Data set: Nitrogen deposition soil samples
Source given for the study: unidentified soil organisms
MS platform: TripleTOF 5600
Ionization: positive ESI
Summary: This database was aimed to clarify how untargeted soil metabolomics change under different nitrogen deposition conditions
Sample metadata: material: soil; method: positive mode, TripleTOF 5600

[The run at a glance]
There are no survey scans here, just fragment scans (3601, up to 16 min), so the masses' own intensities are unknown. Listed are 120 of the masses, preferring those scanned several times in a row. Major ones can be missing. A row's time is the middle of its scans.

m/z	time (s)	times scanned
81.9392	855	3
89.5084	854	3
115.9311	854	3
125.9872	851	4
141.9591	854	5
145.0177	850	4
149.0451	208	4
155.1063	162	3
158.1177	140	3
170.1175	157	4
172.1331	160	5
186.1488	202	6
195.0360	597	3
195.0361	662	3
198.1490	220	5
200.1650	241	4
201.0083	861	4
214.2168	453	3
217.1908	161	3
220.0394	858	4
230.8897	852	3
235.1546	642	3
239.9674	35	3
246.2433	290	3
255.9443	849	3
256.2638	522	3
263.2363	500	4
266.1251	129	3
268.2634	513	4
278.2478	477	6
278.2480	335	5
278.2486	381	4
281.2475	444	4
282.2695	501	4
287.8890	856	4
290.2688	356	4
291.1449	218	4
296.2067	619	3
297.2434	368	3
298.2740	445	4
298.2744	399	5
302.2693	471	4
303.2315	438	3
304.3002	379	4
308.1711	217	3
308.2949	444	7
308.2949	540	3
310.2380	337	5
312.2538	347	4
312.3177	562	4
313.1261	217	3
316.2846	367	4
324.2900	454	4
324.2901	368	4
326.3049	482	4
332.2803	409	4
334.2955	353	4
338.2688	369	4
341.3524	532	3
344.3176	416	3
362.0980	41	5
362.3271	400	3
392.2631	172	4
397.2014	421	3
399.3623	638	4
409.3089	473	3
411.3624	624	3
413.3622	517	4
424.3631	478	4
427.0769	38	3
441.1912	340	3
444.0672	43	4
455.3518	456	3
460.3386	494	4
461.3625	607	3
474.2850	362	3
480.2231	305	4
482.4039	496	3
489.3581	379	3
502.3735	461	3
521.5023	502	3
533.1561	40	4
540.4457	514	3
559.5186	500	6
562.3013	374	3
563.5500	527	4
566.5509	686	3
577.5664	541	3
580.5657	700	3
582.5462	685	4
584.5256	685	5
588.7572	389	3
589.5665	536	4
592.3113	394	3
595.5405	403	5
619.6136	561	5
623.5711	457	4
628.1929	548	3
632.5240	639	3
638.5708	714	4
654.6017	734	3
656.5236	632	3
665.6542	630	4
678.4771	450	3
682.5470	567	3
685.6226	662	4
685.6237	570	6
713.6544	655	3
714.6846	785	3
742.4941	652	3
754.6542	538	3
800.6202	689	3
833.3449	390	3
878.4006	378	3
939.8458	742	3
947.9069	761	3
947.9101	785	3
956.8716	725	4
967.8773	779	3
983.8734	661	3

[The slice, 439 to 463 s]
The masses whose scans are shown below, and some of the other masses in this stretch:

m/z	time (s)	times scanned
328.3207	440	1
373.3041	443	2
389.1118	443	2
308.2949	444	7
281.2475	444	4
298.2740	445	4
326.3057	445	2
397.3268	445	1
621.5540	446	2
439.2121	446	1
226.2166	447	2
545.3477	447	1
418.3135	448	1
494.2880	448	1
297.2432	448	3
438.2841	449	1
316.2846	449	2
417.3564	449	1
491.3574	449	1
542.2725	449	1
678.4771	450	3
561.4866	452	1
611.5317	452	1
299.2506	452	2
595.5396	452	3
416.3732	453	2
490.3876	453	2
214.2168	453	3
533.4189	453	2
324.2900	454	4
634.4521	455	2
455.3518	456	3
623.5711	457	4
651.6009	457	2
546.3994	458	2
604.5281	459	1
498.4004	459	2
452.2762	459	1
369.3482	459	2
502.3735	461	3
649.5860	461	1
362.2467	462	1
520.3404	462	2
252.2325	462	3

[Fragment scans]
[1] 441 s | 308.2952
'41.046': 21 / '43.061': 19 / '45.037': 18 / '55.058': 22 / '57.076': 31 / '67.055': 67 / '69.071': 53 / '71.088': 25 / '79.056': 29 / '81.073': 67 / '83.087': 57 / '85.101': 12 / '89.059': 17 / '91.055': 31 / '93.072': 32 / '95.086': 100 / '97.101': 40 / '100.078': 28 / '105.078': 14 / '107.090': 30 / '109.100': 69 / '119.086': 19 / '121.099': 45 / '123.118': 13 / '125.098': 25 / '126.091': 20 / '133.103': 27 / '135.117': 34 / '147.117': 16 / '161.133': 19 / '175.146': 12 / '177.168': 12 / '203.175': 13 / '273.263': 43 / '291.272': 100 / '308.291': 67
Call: Ranked ion formulas (unconfirmed): C20H38NO+, score 0.72. Top candidate: [M+H]+ of C20H37NO. If C20H38NO+: fragments: 291.272 C20H35O+, 161.133 C12H17+, 147.117 C11H15+, 135.117 C10H15+, 133.103 C10H13+, 126.091 C7H12NO+, 125.098 C8H13O+, 123.118 C9H15+, 119.086 C9H11+, 109.100 C8H13+, 100.078 C5H10NO+, 97.101 C7H13+, 95.086 C7H11+, 91.055 C7H7+, 85.101 C6H13+, 69.071 C5H9+, 67.055 C5H7+.

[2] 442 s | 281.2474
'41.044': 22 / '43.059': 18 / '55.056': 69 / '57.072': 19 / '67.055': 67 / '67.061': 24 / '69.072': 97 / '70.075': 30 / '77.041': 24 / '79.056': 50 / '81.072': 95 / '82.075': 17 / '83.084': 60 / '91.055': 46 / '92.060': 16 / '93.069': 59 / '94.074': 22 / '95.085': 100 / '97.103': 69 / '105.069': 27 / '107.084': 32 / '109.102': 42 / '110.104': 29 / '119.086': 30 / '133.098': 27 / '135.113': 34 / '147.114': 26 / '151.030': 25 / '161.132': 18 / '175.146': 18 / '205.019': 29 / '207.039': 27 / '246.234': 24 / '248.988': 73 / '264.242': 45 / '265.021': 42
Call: Composition C18H33O2+; not identified further. This scan alone may not settle the call. Much of the strong signal is not assigned to this ion.

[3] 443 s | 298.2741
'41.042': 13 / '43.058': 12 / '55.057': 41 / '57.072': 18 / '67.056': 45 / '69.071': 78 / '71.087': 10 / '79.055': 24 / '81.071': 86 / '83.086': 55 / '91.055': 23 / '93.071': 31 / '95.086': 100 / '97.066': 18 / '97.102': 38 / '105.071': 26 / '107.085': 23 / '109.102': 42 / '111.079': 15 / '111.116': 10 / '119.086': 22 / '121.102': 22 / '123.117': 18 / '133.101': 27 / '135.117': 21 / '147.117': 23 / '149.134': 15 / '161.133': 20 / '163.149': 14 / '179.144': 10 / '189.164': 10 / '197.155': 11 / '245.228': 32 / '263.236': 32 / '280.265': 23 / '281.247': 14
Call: Composition C18H36NO2+; not identified further.
Annotated peaks:
- m/z 69.071 C5H9+
- m/z 71.087 C5H11+
- m/z 79.055 C6H7+
- m/z 81.071 C6H9+
- m/z 83.086 C6H11+
- m/z 91.055 C7H7+
- m/z 93.071 C7H9+
- m/z 95.086 C7H11+
- m/z 97.066 C6H9O+
- m/z 97.102 C7H13+
- m/z 105.071 C8H9+
- m/z 107.085 C8H11+
- m/z 109.102 C8H13+
- m/z 111.116 C8H15+
- m/z 119.086 C9H11+
- m/z 121.102 C9H13+
- m/z 123.117 C9H15+
- m/z 133.101 C10H13+
- m/z 135.117 C10H15+
- m/z 147.117 C11H15+
- m/z 149.134 C11H17+
- m/z 161.133 C12H17+
- m/z 163.149 C12H19+
- m/z 197.155 C12H21O2+
- m/z 245.228 C18H29+ (2 H2O + NH3 lost)
- m/z 263.236 C18H31O+ (H2O + NH3 lost)
- m/z 280.265 C18H34NO+ (H2O lost)
- m/z 281.247 C18H33O2+ (NH3 lost)

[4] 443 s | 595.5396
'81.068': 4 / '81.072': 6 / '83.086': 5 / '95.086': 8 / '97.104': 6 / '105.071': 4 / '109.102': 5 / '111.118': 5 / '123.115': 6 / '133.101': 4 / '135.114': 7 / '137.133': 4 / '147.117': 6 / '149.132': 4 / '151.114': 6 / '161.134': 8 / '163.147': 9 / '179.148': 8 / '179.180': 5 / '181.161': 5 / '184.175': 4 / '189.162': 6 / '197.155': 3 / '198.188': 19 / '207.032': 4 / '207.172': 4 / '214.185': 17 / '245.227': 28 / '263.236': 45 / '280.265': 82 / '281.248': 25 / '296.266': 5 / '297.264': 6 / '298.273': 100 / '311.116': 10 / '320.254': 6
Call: Composition C36H71N2O4+; not identified further.
Annotated peaks:
- m/z 83.086 C6H11+
- m/z 95.086 C7H11+
- m/z 109.102 C8H13+
- m/z 111.118 C8H15+
- m/z 133.101 C10H13+
- m/z 135.114 C5H15N2O2+
- m/z 147.117 C11H15+
- m/z 151.114 C10H15O+
- m/z 161.134 C12H17+
- m/z 163.147 C12H19+
- m/z 179.180 C13H23+
- m/z 207.172 C9H23N2O3+
- m/z 245.227 C18H29+
- m/z 263.236 C18H31O+
- m/z 280.265 C18H34NO+
- m/z 281.248 C18H33O2+
- m/z 298.273 C18H36NO2+

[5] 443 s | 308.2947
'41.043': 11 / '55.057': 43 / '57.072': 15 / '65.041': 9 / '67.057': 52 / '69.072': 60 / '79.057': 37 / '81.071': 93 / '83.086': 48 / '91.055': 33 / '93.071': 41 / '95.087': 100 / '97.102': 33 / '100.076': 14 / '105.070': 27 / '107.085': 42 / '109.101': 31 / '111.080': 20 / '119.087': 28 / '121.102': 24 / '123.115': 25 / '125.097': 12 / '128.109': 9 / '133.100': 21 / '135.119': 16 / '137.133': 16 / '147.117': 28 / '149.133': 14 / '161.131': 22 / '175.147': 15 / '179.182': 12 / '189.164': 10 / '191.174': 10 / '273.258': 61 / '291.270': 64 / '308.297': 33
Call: Ion C20H38NO+, likely [M+H]+ of C20H37NO; structure open.
Annotated peaks:
- m/z 81.071 C6H9+
- m/z 83.086 C6H11+
- m/z 91.055 C7H7+
- m/z 93.071 C7H9+
- m/z 95.087 C7H11+
- m/z 97.102 C7H13+
- m/z 100.076 C5H10NO+
- m/z 105.070 C8H9+
- m/z 107.085 C8H11+
- m/z 109.101 C8H13+
- m/z 111.080 C7H11O+
- m/z 119.087 C9H11+
- m/z 121.102 C9H13+
- m/z 125.097 C8H13O+
- m/z 128.109 C7H14NO+
- m/z 137.133 C10H17+
- m/z 147.117 C11H15+
- m/z 149.133 C11H17+
- m/z 273.258 C20H33+ (H2O + NH3 lost)
- m/z 291.270 C20H35O+ (NH3 lost)
- m/z 308.297 C20H38NO+ (precursor)

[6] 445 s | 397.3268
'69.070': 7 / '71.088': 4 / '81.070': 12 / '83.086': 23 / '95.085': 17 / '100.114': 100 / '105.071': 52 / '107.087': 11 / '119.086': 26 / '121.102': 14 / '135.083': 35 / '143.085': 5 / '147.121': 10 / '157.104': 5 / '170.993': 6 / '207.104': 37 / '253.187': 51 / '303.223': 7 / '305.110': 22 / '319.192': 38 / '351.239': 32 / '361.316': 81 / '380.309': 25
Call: Fragments with one fitting formula: 121.102 C9H13+, 119.086 C9H11+, 107.087 C8H11+, 105.071 C8H9+, 83.086 C6H11+, 81.070 C6H9+, 69.070 C5H9+.

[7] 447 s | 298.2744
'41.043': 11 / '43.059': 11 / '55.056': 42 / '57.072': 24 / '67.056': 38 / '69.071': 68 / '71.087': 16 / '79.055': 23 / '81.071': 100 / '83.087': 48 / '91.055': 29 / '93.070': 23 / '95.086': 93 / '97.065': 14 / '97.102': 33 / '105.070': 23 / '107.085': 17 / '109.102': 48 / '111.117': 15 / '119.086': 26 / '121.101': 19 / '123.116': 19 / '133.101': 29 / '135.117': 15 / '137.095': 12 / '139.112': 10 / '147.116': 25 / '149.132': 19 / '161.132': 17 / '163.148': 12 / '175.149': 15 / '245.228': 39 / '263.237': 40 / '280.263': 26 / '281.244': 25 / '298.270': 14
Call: Composition C18H36NO2+; not identified further.
Annotated peaks:
- m/z 55.056 C4H7+
- m/z 57.072 C4H9+
- m/z 67.056 C5H7+
- m/z 69.071 C5H9+
- m/z 71.087 C5H11+
- m/z 79.055 C6H7+
- m/z 81.071 C6H9+
- m/z 83.087 C6H11+
- m/z 91.055 C7H7+
- m/z 93.070 C7H9+
- m/z 95.086 C7H11+
- m/z 97.065 C6H9O+
- m/z 97.102 C7H13+
- m/z 105.070 C8H9+
- m/z 107.085 C8H11+
- m/z 109.102 C8H13+
- m/z 111.117 C8H15+
- m/z 119.086 C9H11+
- m/z 121.101 C9H13+
- m/z 123.116 C9H15+
- m/z 133.101 C10H13+
- m/z 135.117 C10H15+
- m/z 137.095 C9H13O+
- m/z 139.112 C9H15O+
- m/z 147.116 C11H15+
- m/z 149.132 C11H17+
- m/z 161.132 C12H17+
- m/z 163.148 C12H19+
- m/z 245.228 C18H29+ (2 H2O + NH3 lost)
- m/z 263.237 C18H31O+ (H2O + NH3 lost)
- m/z 280.263 C18H34NO+ (H2O lost)

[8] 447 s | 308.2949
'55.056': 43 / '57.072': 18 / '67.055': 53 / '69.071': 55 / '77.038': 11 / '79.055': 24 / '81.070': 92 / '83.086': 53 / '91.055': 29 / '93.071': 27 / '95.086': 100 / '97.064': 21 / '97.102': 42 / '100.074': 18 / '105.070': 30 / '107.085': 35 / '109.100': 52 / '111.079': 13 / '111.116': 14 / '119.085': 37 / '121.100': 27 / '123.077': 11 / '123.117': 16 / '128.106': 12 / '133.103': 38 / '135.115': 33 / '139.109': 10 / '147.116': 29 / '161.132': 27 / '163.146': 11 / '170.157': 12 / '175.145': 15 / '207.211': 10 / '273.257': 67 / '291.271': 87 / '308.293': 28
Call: Composition C20H38NO+; not identified further.
Annotated peaks:
- m/z 55.056 C4H7+
- m/z 67.055 C5H7+
- m/z 69.071 C5H9+
- m/z 77.038 C6H5+
- m/z 79.055 C6H7+
- m/z 81.070 C6H9+
- m/z 83.086 C6H11+
- m/z 91.055 C7H7+
- m/z 93.071 C7H9+
- m/z 95.086 C7H11+
- m/z 97.064 C6H9O+
- m/z 97.102 C7H13+
- m/z 105.070 C8H9+
- m/z 107.085 C8H11+
- m/z 109.100 C8H13+
- m/z 119.085 C9H11+
- m/z 123.117 C9H15+
- m/z 128.106 C7H14NO+
- m/z 133.103 C10H13+
- m/z 147.116 C11H15+
- m/z 161.132 C12H17+
- m/z 207.211 C15H27+
- m/z 273.257 C20H33+ (H2O + NH3 lost)
- m/z 291.271 C20H35O+ (NH3 lost)
- m/z 308.293 C20H38NO+ (precursor)

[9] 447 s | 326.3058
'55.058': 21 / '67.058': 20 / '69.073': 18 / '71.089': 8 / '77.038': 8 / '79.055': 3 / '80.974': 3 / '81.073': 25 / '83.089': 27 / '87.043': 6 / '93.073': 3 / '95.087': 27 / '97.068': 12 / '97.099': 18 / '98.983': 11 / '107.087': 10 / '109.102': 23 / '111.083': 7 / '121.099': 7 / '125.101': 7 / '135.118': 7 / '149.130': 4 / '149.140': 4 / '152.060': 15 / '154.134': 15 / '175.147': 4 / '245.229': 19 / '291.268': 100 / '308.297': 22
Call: Composition C20H40NO2+; not identified further.
Annotated peaks:
- m/z 77.038 C6H5+
- m/z 87.043 C4H7O2+
- m/z 95.087 C7H11+
- m/z 107.087 C8H11+
- m/z 109.102 C8H13+
- m/z 135.118 C10H15+
- m/z 175.147 C13H19+
- m/z 245.229 C18H29+
- m/z 291.268 C20H35O+ (H2O + NH3 lost)
- m/z 308.297 C20H38NO+ (H2O lost)

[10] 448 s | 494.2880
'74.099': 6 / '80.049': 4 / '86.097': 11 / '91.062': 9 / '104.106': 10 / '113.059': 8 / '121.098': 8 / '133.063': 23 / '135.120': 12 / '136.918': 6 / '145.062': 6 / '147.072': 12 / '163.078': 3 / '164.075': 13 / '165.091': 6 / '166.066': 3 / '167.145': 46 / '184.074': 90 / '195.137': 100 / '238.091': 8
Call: Fragments with one fitting formula: 167.145 C11H19O+, 104.106 C5H14NO+, 86.097 C5H12N+.

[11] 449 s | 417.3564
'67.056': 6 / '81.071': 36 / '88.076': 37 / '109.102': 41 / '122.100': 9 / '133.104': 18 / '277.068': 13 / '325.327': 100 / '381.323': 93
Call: Fragments with one fitting formula: 109.102 C8H13+, 88.076 C4H10NO+, 81.071 C6H9+.

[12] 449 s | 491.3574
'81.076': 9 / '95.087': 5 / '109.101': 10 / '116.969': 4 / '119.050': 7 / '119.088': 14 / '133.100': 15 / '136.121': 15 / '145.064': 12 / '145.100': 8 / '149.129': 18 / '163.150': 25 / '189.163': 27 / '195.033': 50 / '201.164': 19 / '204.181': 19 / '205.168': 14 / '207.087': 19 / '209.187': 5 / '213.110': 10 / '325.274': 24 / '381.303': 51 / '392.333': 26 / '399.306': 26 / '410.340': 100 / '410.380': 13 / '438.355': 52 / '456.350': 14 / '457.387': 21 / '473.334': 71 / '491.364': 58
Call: Composition C26H51O8+; not identified further. Another ion of the same compound would help confirm this.

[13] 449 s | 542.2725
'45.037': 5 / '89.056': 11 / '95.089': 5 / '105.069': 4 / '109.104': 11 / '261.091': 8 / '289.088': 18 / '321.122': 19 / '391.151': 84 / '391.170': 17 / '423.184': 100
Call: Ranked ion formulas (unconfirmed): C23H45NO11P+, score 0.12.

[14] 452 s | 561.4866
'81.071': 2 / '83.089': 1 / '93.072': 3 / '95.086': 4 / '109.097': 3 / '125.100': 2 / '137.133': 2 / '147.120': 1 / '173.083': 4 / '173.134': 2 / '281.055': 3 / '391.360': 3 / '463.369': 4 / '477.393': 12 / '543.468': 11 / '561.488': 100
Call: Tentative composition C36H65O4+. Another ion of the same compound would help confirm this.

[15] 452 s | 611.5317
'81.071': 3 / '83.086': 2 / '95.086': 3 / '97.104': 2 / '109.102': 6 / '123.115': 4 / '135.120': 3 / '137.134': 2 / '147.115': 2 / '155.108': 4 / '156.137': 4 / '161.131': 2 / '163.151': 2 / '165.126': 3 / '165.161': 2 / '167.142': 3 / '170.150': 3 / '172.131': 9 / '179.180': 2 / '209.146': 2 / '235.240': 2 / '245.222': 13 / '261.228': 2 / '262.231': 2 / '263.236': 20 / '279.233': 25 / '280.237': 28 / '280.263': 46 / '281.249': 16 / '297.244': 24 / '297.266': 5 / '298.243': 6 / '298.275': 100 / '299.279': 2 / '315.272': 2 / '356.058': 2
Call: Tentative composition C36H71N2O5+. Another ion of the same compound would help confirm this.
Annotated peaks:
- m/z 109.102 C8H13+
- m/z 156.137 C9H18NO+
- m/z 245.222 C13H29N2O2+
- m/z 279.233 C18H31O2+
- m/z 280.263 C18H34NO+
- m/z 281.249 C18H33O2+
- m/z 297.244 C18H33O3+
- m/z 298.275 C18H36NO2+

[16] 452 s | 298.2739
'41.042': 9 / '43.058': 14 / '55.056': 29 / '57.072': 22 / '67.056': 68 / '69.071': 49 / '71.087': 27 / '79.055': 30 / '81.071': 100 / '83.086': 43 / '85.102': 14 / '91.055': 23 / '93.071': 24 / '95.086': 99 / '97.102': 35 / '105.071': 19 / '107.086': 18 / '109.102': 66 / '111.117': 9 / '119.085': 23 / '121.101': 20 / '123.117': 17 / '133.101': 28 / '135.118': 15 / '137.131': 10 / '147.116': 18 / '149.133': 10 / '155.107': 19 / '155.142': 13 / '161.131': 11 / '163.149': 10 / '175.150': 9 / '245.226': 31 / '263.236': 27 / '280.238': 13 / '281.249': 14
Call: Composition C18H36NO2+; not identified further.
Annotated peaks:
- m/z 67.056 C5H7+
- m/z 69.071 C5H9+
- m/z 71.087 C5H11+
- m/z 79.055 C6H7+
- m/z 81.071 C6H9+
- m/z 83.086 C6H11+
- m/z 85.102 C6H13+
- m/z 91.055 C7H7+
- m/z 93.071 C7H9+
- m/z 95.086 C7H11+
- m/z 97.102 C7H13+
- m/z 105.071 C8H9+
- m/z 107.086 C8H11+
- m/z 109.102 C8H13+
- m/z 111.117 C8H15+
- m/z 119.085 C9H11+
- m/z 121.101 C9H13+
- m/z 123.117 C9H15+
- m/z 133.101 C10H13+
- m/z 135.118 C10H15+
- m/z 147.116 C11H15+
- m/z 149.133 C11H17+
- m/z 155.107 C9H15O2+
- m/z 155.142 C10H19O+
- m/z 163.149 C12H19+
- m/z 245.226 C18H29+ (2 H2O + NH3 lost)
- m/z 263.236 C18H31O+ (H2O + NH3 lost)
- m/z 281.249 C18H33O2+ (NH3 lost)

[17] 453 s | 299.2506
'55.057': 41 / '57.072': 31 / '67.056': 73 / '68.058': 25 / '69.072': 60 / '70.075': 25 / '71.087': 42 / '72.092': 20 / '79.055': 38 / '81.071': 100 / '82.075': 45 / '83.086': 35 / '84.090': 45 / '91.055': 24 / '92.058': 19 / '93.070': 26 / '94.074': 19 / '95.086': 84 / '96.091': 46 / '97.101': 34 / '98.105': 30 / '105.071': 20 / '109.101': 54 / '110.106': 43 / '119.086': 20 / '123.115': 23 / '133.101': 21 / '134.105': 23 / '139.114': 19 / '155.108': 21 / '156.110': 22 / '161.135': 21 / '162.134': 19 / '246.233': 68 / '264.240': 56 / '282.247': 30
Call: Ranked ion formulas (unconfirmed): C20H31N2+, score 0.13. Fragments with one fitting formula: 119.086 C9H11+, 97.101 C7H13+, 95.086 C7H11+, 91.055 C7H7+, 83.086 C6H11+, 81.071 C6H9+, 79.055 C6H7+, 71.087 C5H11+, 67.056 C5H7+. Often a marker: 91.055 (benzyl or tropylium); isomers are possible.

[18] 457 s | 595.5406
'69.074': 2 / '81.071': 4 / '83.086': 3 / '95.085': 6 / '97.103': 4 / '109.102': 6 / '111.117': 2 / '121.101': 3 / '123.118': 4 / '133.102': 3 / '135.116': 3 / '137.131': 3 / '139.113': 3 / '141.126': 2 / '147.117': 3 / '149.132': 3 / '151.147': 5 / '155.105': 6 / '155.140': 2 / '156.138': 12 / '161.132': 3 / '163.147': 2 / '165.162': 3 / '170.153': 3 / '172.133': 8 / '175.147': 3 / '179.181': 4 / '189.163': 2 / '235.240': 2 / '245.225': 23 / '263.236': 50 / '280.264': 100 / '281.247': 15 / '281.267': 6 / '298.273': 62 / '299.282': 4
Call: Composition C36H71N2O4+; not identified further.
Annotated peaks:
- m/z 95.085 C7H11+
- m/z 109.102 C8H13+
- m/z 151.147 C11H19+
- m/z 156.138 C9H18NO+
- m/z 172.133 C9H18NO2+
- m/z 179.181 C13H23+
- m/z 280.264 C18H34NO+
- m/z 281.247 C18H33O2+
- m/z 298.273 C18H36NO2+

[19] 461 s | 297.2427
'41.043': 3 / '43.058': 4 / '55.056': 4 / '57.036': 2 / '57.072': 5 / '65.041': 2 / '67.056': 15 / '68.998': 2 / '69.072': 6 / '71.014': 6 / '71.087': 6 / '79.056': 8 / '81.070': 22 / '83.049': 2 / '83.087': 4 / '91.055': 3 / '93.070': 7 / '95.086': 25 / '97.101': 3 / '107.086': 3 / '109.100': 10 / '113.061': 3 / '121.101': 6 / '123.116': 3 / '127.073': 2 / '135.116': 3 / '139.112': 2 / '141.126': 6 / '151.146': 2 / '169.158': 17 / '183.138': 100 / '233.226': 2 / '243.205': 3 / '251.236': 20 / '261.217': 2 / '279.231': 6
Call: Composition C18H33O3+; not identified further.
Annotated peaks:
- m/z 67.056 C5H7+
- m/z 71.014 C3H3O2+
- m/z 71.087 C5H11+
- m/z 79.056 C6H7+
- m/z 81.070 C6H9+
- m/z 83.087 C6H11+
- m/z 93.070 C7H9+
- m/z 95.086 C7H11+
- m/z 109.100 C8H13+
- m/z 121.101 C9H13+
- m/z 141.126 C9H17O+
- m/z 169.158 C11H21O+
- m/z 183.138 C11H19O2+
- m/z 251.236 C17H31O+ (CH2O2 lost)
- m/z 279.231 C18H31O2+ (H2O lost)

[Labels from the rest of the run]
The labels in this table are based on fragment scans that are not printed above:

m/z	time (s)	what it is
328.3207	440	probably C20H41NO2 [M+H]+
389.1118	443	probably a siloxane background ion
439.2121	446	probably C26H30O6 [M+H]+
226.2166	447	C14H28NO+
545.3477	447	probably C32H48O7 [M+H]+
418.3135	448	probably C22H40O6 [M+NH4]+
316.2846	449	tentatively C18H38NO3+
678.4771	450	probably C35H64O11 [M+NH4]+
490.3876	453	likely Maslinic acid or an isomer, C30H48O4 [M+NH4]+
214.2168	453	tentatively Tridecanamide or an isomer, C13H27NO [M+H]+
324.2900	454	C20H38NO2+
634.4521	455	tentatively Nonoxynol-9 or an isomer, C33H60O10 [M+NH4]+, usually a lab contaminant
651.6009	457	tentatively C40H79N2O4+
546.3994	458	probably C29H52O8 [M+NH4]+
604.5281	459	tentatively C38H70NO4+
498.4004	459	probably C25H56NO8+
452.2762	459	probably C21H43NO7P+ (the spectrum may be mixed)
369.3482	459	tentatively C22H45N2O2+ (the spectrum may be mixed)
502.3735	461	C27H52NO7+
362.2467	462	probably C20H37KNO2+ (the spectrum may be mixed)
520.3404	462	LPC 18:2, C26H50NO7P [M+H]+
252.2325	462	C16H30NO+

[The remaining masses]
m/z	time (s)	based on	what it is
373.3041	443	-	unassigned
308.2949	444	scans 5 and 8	probably C20H37NO [M+H]+
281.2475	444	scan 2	probably C18H33O2+ (the spectrum may be mixed)
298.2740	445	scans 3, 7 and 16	C18H36NO2+
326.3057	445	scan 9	C20H40NO2+
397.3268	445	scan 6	unassigned
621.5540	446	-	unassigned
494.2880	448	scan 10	unassigned
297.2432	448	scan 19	C18H33O3+
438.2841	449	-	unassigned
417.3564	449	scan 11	unassigned
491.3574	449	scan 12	probably C26H51O8+
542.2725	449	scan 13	unassigned
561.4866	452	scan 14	tentatively C36H65O4+
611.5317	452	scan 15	tentatively C36H71N2O5+
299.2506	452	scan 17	unassigned
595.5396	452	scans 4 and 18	C36H71N2O4+
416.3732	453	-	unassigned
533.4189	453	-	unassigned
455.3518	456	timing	probably [M+H-H2O]+ of the molecule that gives 490.3876 (likely Maslinic acid or an isomer)
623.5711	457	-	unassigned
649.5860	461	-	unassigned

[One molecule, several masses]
- At 453 s, 2 masses probably come from one molecule, likely Maslinic acid or an isomer (C30H48O4): 490.3876 [M+NH4]+ and 455.3518 [M+H-H2O]+.